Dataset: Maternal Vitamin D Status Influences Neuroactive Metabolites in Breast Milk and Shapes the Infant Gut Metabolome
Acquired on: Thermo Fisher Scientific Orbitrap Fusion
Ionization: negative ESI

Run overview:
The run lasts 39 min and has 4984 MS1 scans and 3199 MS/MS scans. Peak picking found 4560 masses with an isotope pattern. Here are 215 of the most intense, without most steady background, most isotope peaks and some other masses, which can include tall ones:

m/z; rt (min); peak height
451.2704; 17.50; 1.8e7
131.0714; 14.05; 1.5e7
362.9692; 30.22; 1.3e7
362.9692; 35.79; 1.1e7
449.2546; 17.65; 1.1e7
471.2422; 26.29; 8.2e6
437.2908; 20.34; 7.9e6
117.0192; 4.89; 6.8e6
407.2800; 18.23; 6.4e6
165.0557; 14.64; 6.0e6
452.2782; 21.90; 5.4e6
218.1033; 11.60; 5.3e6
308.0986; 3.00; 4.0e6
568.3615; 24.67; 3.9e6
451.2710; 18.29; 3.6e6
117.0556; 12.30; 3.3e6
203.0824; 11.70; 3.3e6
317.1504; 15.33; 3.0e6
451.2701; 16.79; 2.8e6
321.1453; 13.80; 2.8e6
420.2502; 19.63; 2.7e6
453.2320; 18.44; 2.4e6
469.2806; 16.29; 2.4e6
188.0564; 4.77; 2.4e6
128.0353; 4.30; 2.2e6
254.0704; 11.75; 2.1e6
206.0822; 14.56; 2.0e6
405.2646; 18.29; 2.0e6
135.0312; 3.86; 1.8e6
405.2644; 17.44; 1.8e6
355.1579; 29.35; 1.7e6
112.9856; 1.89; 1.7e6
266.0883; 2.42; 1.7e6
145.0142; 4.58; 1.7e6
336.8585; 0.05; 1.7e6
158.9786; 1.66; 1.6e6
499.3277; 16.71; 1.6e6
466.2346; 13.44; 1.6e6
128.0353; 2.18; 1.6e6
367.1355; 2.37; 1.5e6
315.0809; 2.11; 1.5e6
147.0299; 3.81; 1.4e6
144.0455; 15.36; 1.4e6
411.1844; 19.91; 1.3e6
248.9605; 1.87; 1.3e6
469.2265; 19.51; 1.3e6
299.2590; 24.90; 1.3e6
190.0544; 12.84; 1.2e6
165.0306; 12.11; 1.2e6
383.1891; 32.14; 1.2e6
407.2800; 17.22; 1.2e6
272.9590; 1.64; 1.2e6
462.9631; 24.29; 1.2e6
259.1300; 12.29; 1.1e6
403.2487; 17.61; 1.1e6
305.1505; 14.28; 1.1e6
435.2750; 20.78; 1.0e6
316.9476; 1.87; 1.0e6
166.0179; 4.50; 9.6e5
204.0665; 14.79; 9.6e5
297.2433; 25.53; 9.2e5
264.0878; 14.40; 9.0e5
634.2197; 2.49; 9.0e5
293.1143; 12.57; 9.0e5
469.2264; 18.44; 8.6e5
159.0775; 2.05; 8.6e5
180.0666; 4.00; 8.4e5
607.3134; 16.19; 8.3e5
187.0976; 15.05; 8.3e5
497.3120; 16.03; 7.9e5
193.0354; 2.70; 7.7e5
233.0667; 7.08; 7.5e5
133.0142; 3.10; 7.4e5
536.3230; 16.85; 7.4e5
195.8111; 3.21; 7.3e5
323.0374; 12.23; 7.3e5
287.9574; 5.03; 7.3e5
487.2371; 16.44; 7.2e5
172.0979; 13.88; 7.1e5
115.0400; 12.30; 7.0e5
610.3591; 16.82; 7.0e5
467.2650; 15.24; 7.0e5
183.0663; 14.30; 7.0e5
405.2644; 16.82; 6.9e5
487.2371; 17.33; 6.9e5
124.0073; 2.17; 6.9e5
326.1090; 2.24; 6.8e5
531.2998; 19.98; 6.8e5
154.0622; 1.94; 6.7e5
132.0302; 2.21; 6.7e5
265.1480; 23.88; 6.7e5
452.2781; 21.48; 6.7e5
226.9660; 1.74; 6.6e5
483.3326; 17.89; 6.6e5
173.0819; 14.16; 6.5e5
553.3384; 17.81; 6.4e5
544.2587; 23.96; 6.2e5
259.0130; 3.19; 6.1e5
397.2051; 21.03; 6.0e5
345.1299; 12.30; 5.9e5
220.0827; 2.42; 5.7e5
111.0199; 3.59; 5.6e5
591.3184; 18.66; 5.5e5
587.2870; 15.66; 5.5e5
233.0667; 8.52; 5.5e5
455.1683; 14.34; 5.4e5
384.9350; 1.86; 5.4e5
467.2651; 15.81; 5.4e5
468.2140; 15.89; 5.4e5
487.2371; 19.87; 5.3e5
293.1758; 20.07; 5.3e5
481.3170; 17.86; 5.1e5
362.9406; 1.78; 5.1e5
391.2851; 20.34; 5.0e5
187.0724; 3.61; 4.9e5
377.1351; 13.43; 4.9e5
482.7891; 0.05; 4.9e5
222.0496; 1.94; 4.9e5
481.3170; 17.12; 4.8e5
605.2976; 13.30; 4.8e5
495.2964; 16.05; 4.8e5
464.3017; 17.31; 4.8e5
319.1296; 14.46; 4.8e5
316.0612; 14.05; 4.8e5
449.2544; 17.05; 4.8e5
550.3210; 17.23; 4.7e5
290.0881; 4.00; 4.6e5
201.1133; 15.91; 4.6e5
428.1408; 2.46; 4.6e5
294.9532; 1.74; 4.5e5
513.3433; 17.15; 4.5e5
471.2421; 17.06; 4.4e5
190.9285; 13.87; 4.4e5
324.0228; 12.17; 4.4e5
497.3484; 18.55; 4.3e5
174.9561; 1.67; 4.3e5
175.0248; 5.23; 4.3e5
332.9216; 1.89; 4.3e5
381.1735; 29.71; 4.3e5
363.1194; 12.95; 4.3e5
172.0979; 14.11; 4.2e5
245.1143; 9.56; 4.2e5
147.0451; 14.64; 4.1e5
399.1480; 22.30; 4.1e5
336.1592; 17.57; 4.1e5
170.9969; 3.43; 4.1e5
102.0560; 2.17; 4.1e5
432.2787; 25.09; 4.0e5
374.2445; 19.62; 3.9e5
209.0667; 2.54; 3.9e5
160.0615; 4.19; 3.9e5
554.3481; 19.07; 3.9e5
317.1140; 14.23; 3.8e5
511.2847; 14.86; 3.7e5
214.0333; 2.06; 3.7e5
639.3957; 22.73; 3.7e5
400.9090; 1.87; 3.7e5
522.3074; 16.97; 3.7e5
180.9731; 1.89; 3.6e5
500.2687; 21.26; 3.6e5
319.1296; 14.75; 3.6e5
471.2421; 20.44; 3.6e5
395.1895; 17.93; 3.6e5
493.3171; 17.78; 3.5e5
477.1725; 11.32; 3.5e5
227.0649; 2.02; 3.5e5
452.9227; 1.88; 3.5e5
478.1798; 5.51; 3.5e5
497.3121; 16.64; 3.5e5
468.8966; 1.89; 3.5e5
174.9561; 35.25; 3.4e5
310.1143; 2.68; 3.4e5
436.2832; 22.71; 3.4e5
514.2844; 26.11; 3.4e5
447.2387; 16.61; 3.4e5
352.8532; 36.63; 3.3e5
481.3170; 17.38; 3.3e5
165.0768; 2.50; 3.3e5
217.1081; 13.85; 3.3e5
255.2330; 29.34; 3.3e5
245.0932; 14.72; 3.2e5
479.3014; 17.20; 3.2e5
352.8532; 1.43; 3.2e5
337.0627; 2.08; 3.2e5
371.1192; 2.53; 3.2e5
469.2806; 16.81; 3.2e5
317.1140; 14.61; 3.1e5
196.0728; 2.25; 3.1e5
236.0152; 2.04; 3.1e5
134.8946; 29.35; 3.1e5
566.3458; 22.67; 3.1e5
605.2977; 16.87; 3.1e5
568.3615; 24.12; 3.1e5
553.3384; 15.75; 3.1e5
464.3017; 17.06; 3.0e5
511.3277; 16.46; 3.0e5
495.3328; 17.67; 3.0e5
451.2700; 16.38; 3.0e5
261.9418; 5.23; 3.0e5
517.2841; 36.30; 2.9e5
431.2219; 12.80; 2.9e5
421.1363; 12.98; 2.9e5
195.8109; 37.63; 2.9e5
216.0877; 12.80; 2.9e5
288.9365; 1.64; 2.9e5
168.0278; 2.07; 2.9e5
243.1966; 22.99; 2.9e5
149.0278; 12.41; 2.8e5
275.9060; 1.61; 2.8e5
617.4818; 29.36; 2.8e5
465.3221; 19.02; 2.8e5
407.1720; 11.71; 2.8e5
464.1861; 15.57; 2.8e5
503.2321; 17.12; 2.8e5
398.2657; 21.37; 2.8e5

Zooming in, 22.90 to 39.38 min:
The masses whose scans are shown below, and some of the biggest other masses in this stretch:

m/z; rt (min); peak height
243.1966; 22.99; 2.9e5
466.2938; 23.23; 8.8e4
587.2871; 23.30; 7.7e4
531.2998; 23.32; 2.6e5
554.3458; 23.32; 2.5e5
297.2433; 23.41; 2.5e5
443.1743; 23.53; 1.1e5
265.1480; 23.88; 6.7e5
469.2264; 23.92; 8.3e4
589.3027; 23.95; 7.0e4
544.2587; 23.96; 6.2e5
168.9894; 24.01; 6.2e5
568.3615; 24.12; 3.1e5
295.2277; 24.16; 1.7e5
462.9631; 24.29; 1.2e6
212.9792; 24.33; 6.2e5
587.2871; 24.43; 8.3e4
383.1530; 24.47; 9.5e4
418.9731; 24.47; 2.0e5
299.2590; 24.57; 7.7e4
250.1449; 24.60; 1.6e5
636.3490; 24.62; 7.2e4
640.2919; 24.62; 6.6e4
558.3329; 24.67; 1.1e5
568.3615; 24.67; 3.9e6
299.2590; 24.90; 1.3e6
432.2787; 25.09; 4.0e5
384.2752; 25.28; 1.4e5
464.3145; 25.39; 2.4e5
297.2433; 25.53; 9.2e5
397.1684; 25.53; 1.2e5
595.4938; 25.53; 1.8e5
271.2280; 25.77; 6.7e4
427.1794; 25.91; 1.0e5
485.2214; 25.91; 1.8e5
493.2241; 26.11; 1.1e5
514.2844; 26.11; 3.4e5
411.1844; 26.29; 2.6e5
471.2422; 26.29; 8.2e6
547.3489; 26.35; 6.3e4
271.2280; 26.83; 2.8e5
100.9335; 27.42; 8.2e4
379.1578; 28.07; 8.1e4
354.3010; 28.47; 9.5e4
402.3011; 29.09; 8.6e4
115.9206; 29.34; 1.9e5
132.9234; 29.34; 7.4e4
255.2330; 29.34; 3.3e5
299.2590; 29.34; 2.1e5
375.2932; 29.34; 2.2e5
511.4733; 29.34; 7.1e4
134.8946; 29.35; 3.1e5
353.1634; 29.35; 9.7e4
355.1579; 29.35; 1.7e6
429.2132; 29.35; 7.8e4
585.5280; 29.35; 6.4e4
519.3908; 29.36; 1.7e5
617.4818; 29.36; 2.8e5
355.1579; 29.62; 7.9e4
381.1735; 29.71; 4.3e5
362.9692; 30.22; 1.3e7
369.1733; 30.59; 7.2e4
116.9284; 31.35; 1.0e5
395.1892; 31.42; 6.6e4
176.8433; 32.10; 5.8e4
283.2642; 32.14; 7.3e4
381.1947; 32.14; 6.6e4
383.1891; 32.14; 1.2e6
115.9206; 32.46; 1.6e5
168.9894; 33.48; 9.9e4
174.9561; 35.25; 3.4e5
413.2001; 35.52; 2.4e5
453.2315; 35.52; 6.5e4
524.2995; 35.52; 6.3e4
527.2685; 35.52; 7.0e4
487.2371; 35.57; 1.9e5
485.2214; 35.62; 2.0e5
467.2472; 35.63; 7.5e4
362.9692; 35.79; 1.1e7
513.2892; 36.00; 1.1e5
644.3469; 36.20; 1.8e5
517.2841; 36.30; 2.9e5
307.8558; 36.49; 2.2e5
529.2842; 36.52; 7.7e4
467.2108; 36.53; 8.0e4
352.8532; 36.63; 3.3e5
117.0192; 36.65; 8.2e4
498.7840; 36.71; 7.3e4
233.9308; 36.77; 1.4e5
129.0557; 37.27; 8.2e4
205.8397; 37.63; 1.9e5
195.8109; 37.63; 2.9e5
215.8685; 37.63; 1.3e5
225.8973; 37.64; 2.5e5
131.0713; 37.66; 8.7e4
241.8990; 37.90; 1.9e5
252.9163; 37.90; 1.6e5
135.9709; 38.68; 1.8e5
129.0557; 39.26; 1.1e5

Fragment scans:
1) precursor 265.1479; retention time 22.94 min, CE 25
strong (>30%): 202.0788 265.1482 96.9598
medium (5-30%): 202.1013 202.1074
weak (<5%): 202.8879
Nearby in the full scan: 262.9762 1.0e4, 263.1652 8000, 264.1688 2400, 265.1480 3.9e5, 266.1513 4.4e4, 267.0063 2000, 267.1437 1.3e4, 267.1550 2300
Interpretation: Ion formula C12H25O4S-; adduct and structure open.

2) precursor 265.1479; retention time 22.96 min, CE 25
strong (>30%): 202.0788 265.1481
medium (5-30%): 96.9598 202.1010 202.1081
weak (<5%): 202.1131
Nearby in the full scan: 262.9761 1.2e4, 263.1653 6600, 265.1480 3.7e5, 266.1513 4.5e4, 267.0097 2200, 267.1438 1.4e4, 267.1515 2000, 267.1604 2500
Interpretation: Ion formula C12H25O4S-; adduct and structure open. Much of the strong signal is not assigned to this ion.

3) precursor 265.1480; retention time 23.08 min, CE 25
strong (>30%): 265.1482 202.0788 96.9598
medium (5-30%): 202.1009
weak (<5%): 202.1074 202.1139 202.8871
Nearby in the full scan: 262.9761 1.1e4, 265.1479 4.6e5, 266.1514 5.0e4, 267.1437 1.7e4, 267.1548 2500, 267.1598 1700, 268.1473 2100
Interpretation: Ion formula C12H25O4S-; adduct and structure open.

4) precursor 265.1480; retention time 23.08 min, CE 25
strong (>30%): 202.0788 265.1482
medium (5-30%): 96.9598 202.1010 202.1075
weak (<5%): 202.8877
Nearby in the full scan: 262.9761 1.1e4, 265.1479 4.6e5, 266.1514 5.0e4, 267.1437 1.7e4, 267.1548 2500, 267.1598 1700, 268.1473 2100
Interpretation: Ion formula C12H25O4S-; adduct and structure open. Much of the strong signal is not assigned to this ion.

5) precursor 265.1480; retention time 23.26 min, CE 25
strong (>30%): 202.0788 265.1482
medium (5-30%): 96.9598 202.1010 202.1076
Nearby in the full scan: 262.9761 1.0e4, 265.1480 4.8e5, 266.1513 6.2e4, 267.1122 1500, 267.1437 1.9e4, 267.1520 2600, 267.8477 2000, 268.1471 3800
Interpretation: Ion formula C12H25O4S-; adduct and structure open. Much of the strong signal is not assigned to this ion.

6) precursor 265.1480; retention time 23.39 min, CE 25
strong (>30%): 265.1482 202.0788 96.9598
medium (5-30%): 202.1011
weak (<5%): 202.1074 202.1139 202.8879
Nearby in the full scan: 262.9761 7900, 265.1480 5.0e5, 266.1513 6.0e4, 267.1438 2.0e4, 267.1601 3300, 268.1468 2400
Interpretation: Ion formula C12H25O4S-; adduct and structure open.

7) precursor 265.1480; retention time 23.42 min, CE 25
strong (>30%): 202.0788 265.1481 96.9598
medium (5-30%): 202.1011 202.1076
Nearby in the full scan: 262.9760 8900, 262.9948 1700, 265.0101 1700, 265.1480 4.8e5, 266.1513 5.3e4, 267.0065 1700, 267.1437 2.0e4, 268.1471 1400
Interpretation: Ion formula C12H25O4S-; adduct and structure open. Much of the strong signal is not assigned to this ion.

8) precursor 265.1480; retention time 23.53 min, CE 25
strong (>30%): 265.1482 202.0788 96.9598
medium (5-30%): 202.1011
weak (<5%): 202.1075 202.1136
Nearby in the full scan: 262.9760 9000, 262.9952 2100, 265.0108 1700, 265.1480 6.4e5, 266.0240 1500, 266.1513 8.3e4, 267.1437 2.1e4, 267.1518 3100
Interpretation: Ion formula C12H25O4S-; adduct and structure open.

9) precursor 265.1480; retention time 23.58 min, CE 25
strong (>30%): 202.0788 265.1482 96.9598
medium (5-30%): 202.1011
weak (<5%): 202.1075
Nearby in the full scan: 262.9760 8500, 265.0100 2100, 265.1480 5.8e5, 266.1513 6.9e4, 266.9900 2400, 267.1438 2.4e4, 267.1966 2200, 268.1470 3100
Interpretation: Ion formula C12H25O4S-; adduct and structure open. Much of the strong signal is not assigned to this ion.

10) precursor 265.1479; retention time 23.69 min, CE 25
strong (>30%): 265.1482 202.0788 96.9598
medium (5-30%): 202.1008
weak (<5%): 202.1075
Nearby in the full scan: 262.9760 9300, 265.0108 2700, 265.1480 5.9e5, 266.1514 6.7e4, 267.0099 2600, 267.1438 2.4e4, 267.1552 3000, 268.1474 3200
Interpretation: Ion formula C12H25O4S-; adduct and structure open.

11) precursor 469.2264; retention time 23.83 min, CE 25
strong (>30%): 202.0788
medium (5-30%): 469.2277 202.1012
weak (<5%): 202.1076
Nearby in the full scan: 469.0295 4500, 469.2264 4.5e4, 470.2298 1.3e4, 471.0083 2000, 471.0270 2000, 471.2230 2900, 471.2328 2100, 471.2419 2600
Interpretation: Probably not a sample metabolite as such: magnesium adduct ion, MgC18H36N3O8Na-. Confidence 0.50.

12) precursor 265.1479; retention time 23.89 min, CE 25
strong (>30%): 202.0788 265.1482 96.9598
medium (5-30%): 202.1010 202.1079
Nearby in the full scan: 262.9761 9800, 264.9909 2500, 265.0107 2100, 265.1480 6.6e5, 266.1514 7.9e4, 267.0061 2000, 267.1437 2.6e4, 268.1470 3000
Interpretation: Ion formula C12H25O4S-; adduct and structure open. Much of the strong signal is not assigned to this ion.

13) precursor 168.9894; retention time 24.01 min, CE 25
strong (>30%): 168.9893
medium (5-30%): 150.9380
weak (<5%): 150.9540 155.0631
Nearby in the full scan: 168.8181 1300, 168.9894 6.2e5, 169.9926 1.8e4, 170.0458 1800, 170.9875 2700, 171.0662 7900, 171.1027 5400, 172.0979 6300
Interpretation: Likely inorganic or metal-containing ion. A better scan would help confirm this. Confidence 0.78.

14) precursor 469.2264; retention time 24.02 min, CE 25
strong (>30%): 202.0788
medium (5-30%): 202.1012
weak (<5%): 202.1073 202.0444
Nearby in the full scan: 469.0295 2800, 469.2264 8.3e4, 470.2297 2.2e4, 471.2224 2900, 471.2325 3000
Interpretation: Probably not a sample metabolite as such: magnesium adduct ion, MgC18H36N3O8Na-. Confidence 0.50.

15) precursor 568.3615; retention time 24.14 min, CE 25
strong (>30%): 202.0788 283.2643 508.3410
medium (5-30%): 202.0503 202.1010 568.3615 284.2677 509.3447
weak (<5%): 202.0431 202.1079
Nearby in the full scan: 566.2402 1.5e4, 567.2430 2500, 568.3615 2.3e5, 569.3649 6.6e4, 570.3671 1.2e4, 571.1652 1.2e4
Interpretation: Fragments are those of a lysophosphatidylcholine. Mass fits LPC 18:0, C26H54NO7P, as [M+HCOO]-. Branching and the place of the chain on the backbone are not determined.
Peak formulas, by exact mass: 202.0503: C11H8NO3-; 283.2643: C18H35O2-; 508.3410: C25H51NO7P- loss of C2H4O2; 568.3615: C27H55NO9P- precursor

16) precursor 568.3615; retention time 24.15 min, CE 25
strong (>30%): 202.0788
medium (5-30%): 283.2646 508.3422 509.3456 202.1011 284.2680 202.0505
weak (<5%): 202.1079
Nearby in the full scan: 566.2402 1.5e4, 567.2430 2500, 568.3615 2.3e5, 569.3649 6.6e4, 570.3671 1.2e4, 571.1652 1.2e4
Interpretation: lysophosphatidylcholine; LPC 18:0; C26H54NO7P; [M+HCOO]-. Branching and the place of the chain on the backbone are not determined.
Peak formulas, by exact mass: 202.0505: C11H8NO3-

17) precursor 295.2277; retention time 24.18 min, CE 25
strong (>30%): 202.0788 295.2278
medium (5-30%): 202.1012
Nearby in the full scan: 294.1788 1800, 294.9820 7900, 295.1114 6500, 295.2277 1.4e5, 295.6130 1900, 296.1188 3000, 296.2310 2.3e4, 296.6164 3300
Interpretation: Ion formula probably C18H31O3-. Much of the strong signal is not assigned to this ion.

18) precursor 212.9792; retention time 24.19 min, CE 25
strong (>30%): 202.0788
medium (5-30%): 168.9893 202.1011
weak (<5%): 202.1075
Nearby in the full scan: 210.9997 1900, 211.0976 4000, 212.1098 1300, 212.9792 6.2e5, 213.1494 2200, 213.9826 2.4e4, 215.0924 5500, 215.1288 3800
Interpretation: Ion formula C4F7O2-; adduct and structure open. Much of the strong signal is not assigned to this ion.

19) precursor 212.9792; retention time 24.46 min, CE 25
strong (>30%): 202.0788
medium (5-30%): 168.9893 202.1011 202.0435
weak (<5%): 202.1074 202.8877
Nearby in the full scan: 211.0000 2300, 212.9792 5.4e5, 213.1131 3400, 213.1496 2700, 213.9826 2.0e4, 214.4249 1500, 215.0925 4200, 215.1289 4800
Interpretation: Ion formula C4F7O2-; adduct and structure open. Much of the strong signal is not assigned to this ion.

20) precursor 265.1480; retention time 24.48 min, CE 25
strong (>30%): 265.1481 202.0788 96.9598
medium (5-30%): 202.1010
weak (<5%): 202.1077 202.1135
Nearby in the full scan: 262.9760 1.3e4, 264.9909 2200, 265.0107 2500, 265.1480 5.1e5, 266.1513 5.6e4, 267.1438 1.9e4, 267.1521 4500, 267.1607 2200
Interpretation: Ion formula C12H25O4S-; adduct and structure open.

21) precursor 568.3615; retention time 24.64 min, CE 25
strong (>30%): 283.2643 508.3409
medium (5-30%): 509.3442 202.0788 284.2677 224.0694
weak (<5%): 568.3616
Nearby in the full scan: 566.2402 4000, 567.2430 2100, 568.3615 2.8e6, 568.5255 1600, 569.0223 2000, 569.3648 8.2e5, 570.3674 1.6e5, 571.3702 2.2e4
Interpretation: LPC 18:0, C26H54NO7P, [M+HCOO]-; lysophosphatidylcholine by its class-specific fragments.
Peak formulas, by exact mass: 224.0694: C7H15NO5P-; 283.2643: C18H35O2-; 508.3409: C25H51NO7P- loss of C2H4O2; 568.3616: C27H55NO9P- precursor

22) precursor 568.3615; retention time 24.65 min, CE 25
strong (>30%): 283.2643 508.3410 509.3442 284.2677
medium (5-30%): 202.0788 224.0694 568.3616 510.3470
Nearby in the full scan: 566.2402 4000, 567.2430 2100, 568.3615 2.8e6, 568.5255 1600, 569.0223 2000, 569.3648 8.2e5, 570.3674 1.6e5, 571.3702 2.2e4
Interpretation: [M+HCOO]- of LPC 18:0, C26H54NO7P (rule-based lipid annotation). The spectrum gives chain length, not branching or attachment site.
Peak formulas, by exact mass: 224.0694: C7H15NO5P-; 283.2643: C18H35O2-; 508.3410: C25H51NO7P- loss of C2H4O2; 568.3616: C27H55NO9P- precursor

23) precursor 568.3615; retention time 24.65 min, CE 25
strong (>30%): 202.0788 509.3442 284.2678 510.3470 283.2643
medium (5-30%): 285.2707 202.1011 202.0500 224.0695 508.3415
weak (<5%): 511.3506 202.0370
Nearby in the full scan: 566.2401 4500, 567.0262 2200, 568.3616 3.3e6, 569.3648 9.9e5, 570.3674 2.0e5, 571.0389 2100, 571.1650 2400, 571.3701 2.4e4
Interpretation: [M+HCOO]- of LPC 18:0, C26H54NO7P (rule-based lipid annotation). Branching and the place of the chain on the backbone are not determined.
Peak formulas, by exact mass: 202.0500: C11H8NO3-; 224.0695: C7H15NO5P-; 283.2643: C18H35O2-

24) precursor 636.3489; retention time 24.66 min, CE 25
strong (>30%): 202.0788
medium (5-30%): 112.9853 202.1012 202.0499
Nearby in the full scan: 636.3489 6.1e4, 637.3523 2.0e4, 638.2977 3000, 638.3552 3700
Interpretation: Appears at about the same time as scan 21, and the two masses fit one molecule, C26H54NO7P, as [M+HCOO]- there and [M+HCOO+HCOONa]- here. So this ion is probably C28H56NNaO11P-.
Peak formulas, by exact mass: 112.9853: C2H2NaO4-; 202.0499: C11H8NO3-

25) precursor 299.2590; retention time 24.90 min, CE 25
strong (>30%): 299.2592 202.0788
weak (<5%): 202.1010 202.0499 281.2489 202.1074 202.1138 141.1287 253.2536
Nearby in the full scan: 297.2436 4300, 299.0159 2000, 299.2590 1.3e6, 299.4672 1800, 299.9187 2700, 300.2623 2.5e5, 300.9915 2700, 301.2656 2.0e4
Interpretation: Ion formula C18H35O3-; adduct and structure open.

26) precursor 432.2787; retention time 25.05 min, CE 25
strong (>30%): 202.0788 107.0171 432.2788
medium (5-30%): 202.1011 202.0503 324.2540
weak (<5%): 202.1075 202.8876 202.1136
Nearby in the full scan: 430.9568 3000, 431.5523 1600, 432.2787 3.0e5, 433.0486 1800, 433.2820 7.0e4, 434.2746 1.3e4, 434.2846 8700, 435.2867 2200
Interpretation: Tentative formulas, best first: C22H42NO5S-, score 0.81. The first would be C22H43NO5S as [M-H]-. Assuming C22H42NO5S-: assigned ions: 324.2540 C19H34NO3-, 107.0171 C3H7O2S-. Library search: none.

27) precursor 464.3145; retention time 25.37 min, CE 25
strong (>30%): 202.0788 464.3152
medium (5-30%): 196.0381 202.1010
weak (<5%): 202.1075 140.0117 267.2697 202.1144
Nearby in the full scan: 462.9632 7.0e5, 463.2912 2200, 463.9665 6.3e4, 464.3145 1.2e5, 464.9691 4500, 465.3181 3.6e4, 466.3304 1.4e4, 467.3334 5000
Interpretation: Formula only (level 4): C23H48NO6P, [M-H]-.
Peak formulas, by exact mass: 196.0381: C5H11NO5P-; 464.3152: C23H47NO6P- precursor

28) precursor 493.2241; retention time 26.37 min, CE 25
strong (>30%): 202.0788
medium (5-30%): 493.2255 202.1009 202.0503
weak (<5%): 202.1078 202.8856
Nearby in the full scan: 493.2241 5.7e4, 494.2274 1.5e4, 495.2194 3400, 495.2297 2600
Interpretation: Formula: undetermined. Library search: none.

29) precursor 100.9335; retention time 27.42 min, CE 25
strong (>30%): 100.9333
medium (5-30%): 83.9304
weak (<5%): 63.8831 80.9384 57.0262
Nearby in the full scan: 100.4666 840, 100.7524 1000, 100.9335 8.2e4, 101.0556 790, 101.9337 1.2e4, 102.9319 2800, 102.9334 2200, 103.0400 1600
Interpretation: Likely inorganic or metal-containing ion. Confidence 0.65.

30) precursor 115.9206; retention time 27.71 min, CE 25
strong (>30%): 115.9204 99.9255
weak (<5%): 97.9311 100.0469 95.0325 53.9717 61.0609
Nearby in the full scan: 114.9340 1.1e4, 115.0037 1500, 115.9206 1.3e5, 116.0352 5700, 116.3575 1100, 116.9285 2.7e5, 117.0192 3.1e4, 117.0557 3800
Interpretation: Likely inorganic or metal-containing ion. Confidence 0.65.

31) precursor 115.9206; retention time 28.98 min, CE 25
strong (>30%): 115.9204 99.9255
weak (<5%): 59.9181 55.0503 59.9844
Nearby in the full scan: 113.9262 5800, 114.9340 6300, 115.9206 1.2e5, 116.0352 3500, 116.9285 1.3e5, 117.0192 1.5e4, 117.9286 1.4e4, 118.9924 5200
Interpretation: Likely inorganic or metal-containing ion. Confidence 0.65.

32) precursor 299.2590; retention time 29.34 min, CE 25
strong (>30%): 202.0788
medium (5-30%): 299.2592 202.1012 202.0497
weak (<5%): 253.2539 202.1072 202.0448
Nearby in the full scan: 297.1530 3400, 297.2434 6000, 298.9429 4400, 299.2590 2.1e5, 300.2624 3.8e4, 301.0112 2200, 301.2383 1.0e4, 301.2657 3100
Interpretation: Ion formula C18H35O3-; adduct and structure open. Much of the strong signal is not assigned to this ion.

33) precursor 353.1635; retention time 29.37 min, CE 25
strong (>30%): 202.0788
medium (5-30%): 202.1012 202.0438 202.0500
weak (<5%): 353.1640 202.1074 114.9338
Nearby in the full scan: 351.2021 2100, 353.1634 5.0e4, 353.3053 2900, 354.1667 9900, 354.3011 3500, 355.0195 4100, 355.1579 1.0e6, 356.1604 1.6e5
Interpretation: Tentative formulas, best first: C17H26N2O4P-, score 0.53. The first would be C17H27N2O4P as [M-H]-. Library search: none.

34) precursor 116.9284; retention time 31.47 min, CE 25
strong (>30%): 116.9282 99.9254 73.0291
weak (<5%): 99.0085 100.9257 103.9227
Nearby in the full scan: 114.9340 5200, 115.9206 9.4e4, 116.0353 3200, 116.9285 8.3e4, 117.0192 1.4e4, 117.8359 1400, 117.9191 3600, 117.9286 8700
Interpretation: Formula: undetermined. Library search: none.

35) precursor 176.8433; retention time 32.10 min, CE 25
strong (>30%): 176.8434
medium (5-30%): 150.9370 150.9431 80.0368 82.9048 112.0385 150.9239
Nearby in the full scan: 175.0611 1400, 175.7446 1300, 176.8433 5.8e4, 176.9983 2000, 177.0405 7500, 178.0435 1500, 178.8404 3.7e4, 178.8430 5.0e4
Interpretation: Likely inorganic or metal-containing ion. Confidence 0.65.

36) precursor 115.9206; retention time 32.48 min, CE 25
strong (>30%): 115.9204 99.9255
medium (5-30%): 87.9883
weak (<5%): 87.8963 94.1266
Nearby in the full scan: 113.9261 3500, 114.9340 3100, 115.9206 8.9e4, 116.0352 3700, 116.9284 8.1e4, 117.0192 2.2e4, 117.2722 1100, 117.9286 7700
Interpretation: Likely inorganic or metal-containing ion. Confidence 0.65.

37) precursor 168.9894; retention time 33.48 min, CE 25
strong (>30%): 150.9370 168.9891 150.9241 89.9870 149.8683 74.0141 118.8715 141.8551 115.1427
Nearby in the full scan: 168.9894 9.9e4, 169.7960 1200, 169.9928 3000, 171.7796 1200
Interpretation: Likely inorganic or metal-containing ion. Confidence 0.65.

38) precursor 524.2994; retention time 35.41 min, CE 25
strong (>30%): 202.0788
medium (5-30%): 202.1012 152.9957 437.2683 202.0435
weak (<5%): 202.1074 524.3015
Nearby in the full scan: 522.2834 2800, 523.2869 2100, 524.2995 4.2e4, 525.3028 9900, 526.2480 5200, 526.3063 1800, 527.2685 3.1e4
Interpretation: Likely the lipid LPS 18:0 (C24H48NO9P, [M-H]-). Confidence 0.82.
Peak formulas, by exact mass: 152.9957: C3H6O5P-; 524.3015: C24H47NO9P- precursor

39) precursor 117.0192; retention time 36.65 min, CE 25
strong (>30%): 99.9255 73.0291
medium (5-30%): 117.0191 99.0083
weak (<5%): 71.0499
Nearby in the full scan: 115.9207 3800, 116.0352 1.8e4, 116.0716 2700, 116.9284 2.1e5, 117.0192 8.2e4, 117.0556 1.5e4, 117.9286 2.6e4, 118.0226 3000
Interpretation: C4H5O4-; most likely C4H6O4 as [M-H]-. No structure assigned. The spectrum may be mixed.

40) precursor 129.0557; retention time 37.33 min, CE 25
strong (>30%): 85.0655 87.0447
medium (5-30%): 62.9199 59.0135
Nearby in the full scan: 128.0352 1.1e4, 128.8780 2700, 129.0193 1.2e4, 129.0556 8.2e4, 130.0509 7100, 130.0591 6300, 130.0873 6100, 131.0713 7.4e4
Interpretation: C6H9O3-; most likely C6H10O3 as [M-H]-. No structure assigned. Confidence 0.93.
Peak formulas, by exact mass: 59.0135: C2H3O2- loss of C4H6O; 85.0655: C5H9O- loss of CO2; 87.0447: C4H7O2- loss of C2H2O

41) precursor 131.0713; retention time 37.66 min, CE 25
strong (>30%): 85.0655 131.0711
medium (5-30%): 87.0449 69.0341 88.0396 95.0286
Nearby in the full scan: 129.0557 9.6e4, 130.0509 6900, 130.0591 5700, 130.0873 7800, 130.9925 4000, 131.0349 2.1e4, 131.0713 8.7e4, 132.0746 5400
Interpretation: Ion formula C6H11O3-; adduct and structure open. Confidence 1.00.
Peak formulas, by exact mass: 69.0341: C4H5O- loss of C2H6O2; 85.0655: C5H9O- loss of CH2O2; 87.0449: C4H7O2- loss of C2H4O; 131.0711: C6H11O3- precursor

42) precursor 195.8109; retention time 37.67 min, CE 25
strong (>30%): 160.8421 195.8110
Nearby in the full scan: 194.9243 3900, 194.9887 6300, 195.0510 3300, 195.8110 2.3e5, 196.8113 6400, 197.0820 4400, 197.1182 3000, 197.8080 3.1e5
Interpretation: Likely inorganic or metal-containing ion. Confidence 0.65.

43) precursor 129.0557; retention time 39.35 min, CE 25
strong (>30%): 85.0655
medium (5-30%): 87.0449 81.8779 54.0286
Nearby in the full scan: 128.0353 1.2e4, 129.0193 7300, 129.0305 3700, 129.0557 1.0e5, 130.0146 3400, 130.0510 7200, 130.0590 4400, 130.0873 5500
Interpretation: C6H9O3-; most likely C6H10O3 as [M-H]-. No structure assigned. Confidence 0.91.
Peak formulas, by exact mass: 85.0655: C5H9O- loss of CO2; 87.0449: C4H7O2- loss of C2H2O

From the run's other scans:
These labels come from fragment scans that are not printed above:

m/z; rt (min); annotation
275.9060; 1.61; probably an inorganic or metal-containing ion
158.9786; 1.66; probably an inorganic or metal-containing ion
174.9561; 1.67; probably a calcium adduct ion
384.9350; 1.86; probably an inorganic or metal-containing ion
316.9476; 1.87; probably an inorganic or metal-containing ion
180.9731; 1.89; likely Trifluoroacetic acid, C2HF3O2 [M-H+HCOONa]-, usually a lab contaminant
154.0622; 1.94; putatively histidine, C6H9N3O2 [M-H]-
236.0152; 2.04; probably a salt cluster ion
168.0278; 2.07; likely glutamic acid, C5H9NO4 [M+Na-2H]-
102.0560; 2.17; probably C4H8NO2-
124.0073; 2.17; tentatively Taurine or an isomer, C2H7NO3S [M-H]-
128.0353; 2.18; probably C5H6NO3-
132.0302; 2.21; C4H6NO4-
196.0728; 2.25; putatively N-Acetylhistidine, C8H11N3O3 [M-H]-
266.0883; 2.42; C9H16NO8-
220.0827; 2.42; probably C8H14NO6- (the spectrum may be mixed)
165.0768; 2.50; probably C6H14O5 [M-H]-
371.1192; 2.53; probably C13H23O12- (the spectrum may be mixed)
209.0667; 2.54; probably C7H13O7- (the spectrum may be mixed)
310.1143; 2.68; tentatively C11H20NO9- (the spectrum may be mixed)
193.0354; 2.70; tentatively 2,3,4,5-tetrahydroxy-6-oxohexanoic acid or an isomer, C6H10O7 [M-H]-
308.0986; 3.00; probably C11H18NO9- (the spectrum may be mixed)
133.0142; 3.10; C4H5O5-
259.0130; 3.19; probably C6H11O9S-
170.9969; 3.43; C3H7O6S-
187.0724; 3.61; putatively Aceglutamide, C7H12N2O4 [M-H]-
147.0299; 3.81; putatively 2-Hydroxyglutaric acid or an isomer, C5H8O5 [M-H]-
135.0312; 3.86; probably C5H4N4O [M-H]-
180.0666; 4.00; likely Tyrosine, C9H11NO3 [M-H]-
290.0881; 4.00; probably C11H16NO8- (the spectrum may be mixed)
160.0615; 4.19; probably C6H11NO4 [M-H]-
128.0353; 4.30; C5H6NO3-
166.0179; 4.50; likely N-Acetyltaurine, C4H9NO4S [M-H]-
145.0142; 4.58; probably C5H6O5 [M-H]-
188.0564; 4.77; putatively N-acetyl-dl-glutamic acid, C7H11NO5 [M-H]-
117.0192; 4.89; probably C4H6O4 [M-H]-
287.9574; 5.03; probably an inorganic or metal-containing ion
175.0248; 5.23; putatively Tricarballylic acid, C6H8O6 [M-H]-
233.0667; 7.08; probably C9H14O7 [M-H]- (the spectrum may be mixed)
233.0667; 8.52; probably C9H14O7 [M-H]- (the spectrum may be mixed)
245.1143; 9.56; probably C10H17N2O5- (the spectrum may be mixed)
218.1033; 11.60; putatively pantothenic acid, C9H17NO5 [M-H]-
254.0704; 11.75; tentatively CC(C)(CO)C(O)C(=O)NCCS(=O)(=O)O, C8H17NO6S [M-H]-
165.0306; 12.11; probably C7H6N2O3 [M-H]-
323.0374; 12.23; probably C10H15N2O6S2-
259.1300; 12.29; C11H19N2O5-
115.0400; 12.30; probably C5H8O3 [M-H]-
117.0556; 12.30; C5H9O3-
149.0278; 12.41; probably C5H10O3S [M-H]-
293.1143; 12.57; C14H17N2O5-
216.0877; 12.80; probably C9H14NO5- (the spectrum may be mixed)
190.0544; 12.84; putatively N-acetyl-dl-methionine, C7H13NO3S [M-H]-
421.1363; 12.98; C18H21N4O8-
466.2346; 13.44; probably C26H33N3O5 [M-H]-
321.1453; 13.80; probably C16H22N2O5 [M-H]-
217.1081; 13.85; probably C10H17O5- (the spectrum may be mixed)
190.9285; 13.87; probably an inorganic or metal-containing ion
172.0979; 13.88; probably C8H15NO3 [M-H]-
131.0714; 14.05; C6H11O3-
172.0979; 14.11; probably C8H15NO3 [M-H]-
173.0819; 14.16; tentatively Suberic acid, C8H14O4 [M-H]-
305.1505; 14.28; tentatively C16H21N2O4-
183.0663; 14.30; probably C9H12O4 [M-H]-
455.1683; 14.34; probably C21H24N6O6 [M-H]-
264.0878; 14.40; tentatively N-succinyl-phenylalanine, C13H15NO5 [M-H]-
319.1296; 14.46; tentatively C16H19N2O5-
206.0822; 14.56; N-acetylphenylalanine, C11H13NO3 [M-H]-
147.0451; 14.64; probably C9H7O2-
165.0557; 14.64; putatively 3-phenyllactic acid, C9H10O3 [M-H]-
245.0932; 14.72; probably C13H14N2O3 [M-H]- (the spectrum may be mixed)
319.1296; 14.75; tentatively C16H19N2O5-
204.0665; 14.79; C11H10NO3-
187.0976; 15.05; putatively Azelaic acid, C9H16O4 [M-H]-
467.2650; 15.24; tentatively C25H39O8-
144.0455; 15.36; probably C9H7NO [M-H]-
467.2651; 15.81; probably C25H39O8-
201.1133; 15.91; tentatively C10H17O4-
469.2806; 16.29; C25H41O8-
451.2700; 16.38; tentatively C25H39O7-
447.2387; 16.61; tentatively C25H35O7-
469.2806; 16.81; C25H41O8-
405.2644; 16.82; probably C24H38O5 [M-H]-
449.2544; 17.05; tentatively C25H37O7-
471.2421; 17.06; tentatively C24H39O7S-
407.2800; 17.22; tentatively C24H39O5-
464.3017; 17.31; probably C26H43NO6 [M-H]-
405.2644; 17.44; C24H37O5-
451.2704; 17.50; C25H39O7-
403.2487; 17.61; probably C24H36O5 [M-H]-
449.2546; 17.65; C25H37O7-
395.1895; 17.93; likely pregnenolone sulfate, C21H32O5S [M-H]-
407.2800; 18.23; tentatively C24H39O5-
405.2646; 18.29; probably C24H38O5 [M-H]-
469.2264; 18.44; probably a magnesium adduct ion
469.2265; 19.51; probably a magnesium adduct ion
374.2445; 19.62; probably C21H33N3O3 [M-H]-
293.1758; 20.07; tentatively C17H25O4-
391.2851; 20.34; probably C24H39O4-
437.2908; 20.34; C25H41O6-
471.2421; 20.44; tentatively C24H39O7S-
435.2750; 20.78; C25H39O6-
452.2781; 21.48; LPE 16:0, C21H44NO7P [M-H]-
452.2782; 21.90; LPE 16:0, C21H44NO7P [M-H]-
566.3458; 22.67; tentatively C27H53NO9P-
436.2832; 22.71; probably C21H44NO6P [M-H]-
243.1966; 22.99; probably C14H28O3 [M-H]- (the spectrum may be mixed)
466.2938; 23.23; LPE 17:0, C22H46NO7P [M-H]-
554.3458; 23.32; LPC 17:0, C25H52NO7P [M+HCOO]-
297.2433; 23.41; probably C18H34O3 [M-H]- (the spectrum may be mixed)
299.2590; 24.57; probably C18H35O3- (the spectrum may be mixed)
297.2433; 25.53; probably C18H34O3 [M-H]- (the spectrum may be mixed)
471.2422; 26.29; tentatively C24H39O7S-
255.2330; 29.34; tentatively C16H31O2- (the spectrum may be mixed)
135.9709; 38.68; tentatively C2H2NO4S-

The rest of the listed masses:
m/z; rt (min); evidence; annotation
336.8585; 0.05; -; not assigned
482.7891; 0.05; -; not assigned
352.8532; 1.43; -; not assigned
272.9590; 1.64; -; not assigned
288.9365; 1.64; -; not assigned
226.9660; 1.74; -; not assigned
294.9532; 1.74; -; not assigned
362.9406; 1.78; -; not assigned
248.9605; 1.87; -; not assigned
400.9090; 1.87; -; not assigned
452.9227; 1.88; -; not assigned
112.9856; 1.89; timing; probably [M-H]- of the molecule that gives 180.9731 (likely Trifluoroacetic acid), usually a lab contaminant
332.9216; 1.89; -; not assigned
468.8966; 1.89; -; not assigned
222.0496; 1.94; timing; probably [M-H+HCOONa]- of the molecule that gives 154.0622 (putatively histidine)
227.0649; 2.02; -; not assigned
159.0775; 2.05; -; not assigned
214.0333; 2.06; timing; probably [M-H+HCOONa]- of the molecule that gives 168.0278 (likely glutamic acid)
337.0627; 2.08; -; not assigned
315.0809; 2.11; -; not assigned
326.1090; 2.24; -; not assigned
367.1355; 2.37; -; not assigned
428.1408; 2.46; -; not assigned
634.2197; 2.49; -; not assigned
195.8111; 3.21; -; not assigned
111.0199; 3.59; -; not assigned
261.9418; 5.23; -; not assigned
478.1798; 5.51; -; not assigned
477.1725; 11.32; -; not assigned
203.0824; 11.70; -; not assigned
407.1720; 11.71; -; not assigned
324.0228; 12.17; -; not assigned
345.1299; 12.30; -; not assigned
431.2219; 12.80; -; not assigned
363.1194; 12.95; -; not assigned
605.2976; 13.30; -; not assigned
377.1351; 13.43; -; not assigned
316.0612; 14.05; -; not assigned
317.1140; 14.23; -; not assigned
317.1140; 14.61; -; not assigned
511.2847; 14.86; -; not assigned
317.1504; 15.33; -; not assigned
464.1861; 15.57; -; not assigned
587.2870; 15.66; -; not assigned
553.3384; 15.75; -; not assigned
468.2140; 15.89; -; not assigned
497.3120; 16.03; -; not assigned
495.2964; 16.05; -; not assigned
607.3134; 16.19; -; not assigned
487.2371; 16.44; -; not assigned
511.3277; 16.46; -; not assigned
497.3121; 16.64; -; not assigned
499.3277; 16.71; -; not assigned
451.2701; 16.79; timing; probably [M+HCOO]- of the molecule that gives 405.2644 (C24H38O5)
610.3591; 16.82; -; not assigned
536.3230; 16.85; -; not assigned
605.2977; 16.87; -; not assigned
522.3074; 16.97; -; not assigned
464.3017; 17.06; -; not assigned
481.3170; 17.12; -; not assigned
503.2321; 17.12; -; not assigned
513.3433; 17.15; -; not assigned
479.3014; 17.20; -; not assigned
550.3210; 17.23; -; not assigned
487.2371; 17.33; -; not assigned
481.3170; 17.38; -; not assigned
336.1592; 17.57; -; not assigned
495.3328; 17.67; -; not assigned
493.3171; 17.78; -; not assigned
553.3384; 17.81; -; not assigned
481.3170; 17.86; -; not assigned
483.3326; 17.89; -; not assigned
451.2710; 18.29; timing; probably [M+HCOO]- of the molecule that gives 405.2646 (C24H38O5)
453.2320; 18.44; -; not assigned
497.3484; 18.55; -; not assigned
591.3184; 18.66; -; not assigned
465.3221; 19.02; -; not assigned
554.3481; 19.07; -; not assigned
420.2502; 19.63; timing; probably [M+HCOO]- of the molecule that gives 374.2445 (C21H33N3O3)
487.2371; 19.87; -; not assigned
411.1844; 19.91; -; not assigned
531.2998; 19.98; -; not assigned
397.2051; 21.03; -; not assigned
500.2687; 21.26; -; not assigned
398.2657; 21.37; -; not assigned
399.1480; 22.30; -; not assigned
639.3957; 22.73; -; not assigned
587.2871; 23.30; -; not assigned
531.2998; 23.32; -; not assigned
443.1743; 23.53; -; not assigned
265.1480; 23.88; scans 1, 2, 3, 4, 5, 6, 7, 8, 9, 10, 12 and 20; probably C12H25O4S-
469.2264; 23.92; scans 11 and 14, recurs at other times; probably a magnesium adduct ion (perhaps background, or a peak's tail)
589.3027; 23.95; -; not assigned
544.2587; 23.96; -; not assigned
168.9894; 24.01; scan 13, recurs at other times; probably an inorganic or metal-containing ion (perhaps background, or a peak's tail)
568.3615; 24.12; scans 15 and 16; LPC 18:0, C26H54NO7P [M+HCOO]-
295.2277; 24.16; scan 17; tentatively C18H31O3- (the spectrum may be mixed)
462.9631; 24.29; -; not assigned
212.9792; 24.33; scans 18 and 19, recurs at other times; probably C4F7O2- (the spectrum may be mixed) (perhaps background, or a peak's tail)
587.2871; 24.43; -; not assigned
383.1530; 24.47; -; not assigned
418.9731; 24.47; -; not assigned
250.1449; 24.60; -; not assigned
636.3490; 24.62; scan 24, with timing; probably [M+HCOO+HCOONa]- of the molecule that gives 568.3615 (LPC 18:0)
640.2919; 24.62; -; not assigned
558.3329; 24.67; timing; probably [M+Cl]- of the molecule that gives 568.3615 (LPC 18:0)
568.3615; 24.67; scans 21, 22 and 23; LPC 18:0, C26H54NO7P [M+HCOO]-
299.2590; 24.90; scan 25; probably C18H35O3-
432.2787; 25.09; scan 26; not assigned
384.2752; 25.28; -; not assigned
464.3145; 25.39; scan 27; probably C23H48NO6P [M-H]-
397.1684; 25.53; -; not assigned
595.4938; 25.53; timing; probably [2M-H]- of the molecule that gives 297.2433 (C18H34O3)
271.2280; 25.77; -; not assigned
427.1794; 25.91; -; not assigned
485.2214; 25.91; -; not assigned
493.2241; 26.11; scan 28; not assigned
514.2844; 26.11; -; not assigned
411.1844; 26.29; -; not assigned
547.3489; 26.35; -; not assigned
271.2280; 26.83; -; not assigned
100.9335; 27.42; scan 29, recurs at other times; probably an inorganic or metal-containing ion (perhaps background, or a peak's tail)
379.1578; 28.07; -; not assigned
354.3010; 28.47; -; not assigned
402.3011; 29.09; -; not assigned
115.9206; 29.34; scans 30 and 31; probably an inorganic or metal-containing ion
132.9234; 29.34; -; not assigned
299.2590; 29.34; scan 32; probably C18H35O3- (the spectrum may be mixed)
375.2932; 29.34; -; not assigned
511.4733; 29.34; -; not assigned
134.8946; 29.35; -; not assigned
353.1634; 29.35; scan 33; not assigned
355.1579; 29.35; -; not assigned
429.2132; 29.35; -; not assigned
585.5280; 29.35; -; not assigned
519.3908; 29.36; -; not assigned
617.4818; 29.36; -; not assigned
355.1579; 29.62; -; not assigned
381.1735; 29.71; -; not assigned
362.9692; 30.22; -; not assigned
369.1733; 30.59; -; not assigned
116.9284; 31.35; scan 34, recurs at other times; not assigned (perhaps background, or a peak's tail)
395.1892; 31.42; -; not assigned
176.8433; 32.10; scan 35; probably an inorganic or metal-containing ion
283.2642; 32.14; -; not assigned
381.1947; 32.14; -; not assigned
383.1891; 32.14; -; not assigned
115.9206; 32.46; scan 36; probably an inorganic or metal-containing ion
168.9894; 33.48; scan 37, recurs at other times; probably an inorganic or metal-containing ion (perhaps background, or a peak's tail)
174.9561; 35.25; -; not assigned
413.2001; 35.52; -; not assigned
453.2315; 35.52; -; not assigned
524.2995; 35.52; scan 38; likely LPS 18:0, C24H48NO9P [M-H]-
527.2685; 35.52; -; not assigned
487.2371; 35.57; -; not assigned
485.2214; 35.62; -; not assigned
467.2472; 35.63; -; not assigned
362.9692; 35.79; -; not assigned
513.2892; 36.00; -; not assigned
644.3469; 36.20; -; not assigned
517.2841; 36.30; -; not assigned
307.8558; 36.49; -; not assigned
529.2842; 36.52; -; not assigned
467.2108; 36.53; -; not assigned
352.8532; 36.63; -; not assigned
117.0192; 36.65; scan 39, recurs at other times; probably C4H6O4 [M-H]- (the spectrum may be mixed) (perhaps background, or a peak's tail)
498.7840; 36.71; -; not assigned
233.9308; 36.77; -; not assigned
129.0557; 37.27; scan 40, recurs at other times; probably C6H10O3 [M-H]- (perhaps background, or a peak's tail)
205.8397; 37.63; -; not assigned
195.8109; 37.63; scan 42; probably an inorganic or metal-containing ion
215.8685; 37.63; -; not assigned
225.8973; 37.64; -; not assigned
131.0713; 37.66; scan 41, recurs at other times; C6H11O3- (perhaps background, or a peak's tail)
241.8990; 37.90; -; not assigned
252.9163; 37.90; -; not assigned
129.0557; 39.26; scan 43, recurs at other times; probably C6H10O3 [M-H]- (perhaps background, or a peak's tail)

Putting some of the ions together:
- At 1.89 min, 2 masses probably come from one molecule, likely Trifluoroacetic acid (C2HF3O2), usually a lab contaminant: 180.9731 [M-H+HCOONa]- and 112.9856 [M-H]-.
- At 1.94 min, 2 masses probably come from one molecule, putatively histidine (C6H9N3O2): 154.0622 [M-H]- and 222.0496 [M-H+HCOONa]-.
- At 2.07 min, 2 masses probably come from one molecule, likely glutamic acid (C5H9NO4): 168.0278 [M+Na-2H]- and 214.0333 [M-H+HCOONa]-.
- At 16.82 min, 2 masses probably come from one molecule, C24H38O5: 405.2644 [M-H]- and 451.2701 [M+HCOO]-.
- At 18.29 min, 2 masses probably come from one molecule, C24H38O5: 405.2646 [M-H]- and 451.2710 [M+HCOO]-.
- At 19.62 min, 2 masses probably come from one molecule, C21H33N3O3: 374.2445 [M-H]- and 420.2502 [M+HCOO]-.
- At 24.67 min, 3 masses probably come from one molecule, LPC 18:0 (C26H54NO7P): 568.3615 [M+HCOO]-, 558.3329 [M+Cl]- and 636.3490 [M+HCOO+HCOONa]-.
- At 25.53 min, 2 masses probably come from one molecule, C18H34O3: 297.2433 [M-H]- and 595.4938 [2M-H]-.